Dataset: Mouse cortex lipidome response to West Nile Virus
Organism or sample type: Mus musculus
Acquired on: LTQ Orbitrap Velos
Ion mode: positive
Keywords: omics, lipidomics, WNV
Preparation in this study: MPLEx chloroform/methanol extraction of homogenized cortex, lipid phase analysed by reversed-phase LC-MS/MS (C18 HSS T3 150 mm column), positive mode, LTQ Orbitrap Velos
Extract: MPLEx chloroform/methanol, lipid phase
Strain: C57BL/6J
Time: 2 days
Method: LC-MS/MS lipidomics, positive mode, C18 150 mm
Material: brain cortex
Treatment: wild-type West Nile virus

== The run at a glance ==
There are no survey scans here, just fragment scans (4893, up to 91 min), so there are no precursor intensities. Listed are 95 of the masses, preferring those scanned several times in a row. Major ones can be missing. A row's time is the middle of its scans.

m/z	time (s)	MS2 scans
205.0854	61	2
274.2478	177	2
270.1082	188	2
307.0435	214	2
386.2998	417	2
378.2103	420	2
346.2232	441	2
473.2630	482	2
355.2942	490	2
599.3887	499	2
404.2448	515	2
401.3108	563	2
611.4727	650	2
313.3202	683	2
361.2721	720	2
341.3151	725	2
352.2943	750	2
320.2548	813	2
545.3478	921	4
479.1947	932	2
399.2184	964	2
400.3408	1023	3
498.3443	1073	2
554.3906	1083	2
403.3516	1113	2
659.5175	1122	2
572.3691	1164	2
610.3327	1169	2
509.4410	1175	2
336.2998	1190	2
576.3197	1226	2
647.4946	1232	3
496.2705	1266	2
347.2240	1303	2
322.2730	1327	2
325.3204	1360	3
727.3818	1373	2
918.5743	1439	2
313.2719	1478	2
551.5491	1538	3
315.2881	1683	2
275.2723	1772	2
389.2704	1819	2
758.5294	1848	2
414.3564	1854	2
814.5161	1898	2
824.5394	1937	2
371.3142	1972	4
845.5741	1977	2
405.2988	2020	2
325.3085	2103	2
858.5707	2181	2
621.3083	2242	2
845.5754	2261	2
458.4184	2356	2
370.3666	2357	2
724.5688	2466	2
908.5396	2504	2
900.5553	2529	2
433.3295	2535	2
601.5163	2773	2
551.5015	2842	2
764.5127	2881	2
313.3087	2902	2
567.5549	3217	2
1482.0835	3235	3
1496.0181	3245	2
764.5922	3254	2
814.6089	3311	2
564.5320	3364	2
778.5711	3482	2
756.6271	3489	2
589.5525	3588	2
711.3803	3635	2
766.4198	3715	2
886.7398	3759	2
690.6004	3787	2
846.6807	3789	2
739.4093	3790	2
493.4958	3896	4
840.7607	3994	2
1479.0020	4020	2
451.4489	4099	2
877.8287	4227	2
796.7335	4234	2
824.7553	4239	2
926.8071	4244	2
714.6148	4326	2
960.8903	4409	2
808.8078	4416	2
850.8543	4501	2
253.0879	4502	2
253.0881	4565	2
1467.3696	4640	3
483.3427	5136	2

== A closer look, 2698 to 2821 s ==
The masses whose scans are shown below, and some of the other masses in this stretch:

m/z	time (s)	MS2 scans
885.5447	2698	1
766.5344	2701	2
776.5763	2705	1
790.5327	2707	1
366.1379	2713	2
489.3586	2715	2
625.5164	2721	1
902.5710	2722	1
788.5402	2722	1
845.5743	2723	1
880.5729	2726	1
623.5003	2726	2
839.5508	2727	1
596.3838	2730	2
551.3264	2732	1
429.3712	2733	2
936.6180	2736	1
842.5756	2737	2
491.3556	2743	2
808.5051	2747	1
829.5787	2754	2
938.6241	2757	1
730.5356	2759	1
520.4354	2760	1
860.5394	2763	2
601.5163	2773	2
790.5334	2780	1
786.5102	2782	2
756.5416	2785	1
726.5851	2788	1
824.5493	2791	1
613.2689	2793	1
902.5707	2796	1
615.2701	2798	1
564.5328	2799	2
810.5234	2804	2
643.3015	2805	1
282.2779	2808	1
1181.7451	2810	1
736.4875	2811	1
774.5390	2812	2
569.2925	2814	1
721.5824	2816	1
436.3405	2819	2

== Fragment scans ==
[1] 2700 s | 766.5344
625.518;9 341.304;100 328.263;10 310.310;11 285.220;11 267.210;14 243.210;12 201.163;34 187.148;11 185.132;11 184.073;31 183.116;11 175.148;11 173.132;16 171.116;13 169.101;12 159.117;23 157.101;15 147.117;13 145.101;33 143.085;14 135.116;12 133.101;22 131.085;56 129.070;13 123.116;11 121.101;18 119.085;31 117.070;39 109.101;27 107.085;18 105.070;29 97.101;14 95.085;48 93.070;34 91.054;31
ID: Composition C43H77NO8P+; not identified further. Confidence 1.00.

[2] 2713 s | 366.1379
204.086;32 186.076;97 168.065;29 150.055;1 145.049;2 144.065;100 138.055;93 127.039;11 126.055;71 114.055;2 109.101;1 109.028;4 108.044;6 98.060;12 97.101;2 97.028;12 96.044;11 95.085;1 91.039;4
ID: Composition C14H24NO10+; not identified further. Confidence 1.00.

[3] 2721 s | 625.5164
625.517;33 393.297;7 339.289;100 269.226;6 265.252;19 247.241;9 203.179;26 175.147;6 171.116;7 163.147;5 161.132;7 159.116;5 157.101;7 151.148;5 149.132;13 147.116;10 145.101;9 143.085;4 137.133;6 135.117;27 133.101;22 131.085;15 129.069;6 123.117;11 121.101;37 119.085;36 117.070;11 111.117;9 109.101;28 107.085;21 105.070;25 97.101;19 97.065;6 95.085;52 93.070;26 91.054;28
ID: Ion C41H69O4+, likely [M+H-H2O]+ of C41H70O5; structure open. Confidence 0.98.

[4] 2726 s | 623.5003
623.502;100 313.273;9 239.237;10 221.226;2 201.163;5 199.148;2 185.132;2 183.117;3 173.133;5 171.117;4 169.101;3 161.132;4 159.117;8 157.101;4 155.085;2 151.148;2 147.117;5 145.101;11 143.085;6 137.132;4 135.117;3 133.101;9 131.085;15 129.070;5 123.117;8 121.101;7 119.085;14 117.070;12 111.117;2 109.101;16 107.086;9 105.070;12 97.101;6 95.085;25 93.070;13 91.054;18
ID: Ion C41H67O4+, likely [M+H-H2O]+ of C41H68O5; structure open. Confidence 0.96. Likely class: Glycerolipids.

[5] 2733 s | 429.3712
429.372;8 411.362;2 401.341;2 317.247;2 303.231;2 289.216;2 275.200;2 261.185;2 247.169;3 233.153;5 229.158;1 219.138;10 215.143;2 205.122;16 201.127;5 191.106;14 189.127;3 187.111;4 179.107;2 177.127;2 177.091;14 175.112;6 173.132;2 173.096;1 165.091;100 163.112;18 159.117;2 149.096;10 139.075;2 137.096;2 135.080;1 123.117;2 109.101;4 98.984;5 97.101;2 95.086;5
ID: Composition C29H49O2+; not identified further. Confidence 0.99.

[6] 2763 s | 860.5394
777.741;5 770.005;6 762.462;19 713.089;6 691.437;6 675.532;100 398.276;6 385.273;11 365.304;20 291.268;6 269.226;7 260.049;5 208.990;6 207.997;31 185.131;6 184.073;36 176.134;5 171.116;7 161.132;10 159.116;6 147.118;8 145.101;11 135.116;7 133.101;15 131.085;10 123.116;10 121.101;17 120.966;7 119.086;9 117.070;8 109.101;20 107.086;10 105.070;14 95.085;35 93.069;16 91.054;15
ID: Fragments are those of a phosphatidylserine. Mass fits PS 42:8, C48H78NO10P, as [M+H]+.

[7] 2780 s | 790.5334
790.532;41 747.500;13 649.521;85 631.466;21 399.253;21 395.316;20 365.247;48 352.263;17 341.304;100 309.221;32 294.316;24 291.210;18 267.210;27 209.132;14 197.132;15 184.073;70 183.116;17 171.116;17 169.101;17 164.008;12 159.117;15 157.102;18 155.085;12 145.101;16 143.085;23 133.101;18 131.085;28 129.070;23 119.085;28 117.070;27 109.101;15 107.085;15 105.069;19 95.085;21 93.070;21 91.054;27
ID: Ion formula probably C45H77NO8P+. Confidence 0.86.

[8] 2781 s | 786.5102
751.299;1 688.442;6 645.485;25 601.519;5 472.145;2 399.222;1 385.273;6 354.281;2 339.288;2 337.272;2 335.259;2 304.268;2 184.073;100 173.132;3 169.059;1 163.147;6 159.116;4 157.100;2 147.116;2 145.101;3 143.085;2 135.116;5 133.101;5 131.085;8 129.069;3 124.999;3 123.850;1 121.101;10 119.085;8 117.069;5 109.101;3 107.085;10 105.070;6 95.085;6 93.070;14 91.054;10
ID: By mass alone: 131.085 C10H11+, 121.101 C9H13+, 107.085 C8H11+, 93.070 C7H9+, 91.054 C7H7+.

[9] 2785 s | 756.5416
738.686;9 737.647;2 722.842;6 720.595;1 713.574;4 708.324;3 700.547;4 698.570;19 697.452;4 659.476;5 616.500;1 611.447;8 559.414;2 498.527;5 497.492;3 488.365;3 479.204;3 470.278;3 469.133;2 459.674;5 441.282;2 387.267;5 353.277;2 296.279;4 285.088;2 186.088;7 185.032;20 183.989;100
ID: Ion formula probably C42H77NO8P+. The selected precursor is its M+2 isotope peak.

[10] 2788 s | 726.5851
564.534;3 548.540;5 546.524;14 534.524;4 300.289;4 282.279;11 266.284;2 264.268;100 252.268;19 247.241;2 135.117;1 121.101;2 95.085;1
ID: [M+H]+ of HexCer 18:1;O2/18:1, C42H79NO8 (rule-based lipid annotation).

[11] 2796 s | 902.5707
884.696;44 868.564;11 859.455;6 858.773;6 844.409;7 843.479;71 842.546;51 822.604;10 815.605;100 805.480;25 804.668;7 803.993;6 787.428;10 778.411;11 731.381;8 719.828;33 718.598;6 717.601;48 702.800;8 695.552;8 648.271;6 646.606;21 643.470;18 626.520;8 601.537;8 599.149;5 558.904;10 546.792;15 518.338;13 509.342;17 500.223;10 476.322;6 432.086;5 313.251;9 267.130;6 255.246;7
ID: Ion formula probably C47H85NO13P+. Another ion of the same compound would help confirm this.

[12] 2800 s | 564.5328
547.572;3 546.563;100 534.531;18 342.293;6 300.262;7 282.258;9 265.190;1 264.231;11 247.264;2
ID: Composition C36H70NO3+; not identified further. A better scan would help confirm this. Some main peaks are unassigned, so the spectrum may be mixed.

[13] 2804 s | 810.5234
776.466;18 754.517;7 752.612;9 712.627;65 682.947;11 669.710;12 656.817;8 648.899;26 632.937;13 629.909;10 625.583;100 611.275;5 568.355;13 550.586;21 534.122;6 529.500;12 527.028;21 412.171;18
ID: Composition C44H77NO10P+; not identified further. A better scan would help confirm this.

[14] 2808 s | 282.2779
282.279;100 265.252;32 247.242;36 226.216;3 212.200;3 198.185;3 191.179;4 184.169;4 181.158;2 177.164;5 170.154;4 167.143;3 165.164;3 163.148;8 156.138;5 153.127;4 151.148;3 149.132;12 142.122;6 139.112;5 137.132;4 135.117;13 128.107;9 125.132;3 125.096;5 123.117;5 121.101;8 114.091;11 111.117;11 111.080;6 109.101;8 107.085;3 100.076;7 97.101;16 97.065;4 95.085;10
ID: Tentatively the lipid FA 18:1 amide (C18H35NO, [M+H]+). Confidence 0.53.

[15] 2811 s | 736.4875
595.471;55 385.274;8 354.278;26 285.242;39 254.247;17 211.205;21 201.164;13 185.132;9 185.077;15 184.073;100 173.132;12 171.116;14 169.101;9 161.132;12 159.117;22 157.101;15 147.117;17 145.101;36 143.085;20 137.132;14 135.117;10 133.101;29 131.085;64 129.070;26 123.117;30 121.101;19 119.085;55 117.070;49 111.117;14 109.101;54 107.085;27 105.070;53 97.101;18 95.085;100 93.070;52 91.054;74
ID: Composition C41H71NO8P+; not identified further. Confidence 1.00.

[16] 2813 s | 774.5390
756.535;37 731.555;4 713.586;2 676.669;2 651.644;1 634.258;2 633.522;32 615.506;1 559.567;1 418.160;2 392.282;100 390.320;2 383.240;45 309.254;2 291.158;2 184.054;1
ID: Ion formula probably C45H77NO7P+. A better scan would help confirm this.

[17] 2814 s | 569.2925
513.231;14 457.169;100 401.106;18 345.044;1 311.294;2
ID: Tentative formulas, best first: C29H45O11+ 0.81. Top candidate: [M+H]+ of C29H44O11. Losses from the precursor: C4H8 to 513.231.

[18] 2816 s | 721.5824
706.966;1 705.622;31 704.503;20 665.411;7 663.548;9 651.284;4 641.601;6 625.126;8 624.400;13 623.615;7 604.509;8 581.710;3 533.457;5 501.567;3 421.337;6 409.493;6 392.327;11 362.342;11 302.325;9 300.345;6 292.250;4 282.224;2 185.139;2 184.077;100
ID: Ion formula probably C39H82N2O7P+.

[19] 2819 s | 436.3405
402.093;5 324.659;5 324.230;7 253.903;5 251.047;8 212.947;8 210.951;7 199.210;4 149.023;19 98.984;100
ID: Ion formula probably C26H46NO4+. Some main peaks are unassigned, so the spectrum may be mixed.

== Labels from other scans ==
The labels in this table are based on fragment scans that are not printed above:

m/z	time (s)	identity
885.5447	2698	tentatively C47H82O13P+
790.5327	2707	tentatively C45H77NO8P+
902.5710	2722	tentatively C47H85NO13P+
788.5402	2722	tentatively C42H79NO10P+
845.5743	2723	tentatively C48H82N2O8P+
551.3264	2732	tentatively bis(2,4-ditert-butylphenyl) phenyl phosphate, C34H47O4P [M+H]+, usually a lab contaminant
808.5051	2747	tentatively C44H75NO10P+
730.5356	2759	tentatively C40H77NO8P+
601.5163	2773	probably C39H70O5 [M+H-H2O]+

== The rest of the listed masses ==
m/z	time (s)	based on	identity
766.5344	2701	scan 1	C43H77NO8P+
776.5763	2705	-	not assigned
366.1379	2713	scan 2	C14H24NO10+
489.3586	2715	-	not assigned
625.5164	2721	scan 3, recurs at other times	probably C41H70O5 [M+H-H2O]+ (perhaps background, or a peak's tail)
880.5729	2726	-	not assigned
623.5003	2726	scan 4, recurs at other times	probably C41H68O5 [M+H-H2O]+ (perhaps background, or a peak's tail)
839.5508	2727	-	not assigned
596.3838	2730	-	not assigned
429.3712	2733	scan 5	C29H49O2+
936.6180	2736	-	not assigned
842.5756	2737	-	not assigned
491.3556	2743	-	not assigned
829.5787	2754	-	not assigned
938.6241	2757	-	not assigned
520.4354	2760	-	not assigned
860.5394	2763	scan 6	PS 42:8, C48H78NO10P [M+H]+
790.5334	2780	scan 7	tentatively C45H77NO8P+
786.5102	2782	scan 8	not assigned
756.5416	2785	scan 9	perhaps an isotope peak of C42H77NO8P+
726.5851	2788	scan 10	HexCer 18:1;O2/18:1, C42H79NO8 [M+H]+
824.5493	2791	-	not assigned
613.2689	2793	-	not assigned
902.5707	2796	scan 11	tentatively C47H85NO13P+
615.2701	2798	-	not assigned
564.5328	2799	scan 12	probably C36H70NO3+ (the spectrum may be mixed)
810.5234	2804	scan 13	probably C44H77NO10P+
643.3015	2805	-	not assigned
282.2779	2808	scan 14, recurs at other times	tentatively FA 18:1 amide, C18H35NO [M+H]+, usually a lab contaminant (perhaps background, or a peak's tail)
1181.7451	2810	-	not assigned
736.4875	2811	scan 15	C41H71NO8P+
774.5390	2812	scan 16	tentatively C45H77NO7P+
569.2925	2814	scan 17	not assigned
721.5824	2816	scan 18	tentatively C39H82N2O7P+
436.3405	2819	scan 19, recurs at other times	tentatively C26H46NO4+ (the spectrum may be mixed) (perhaps background, or a peak's tail)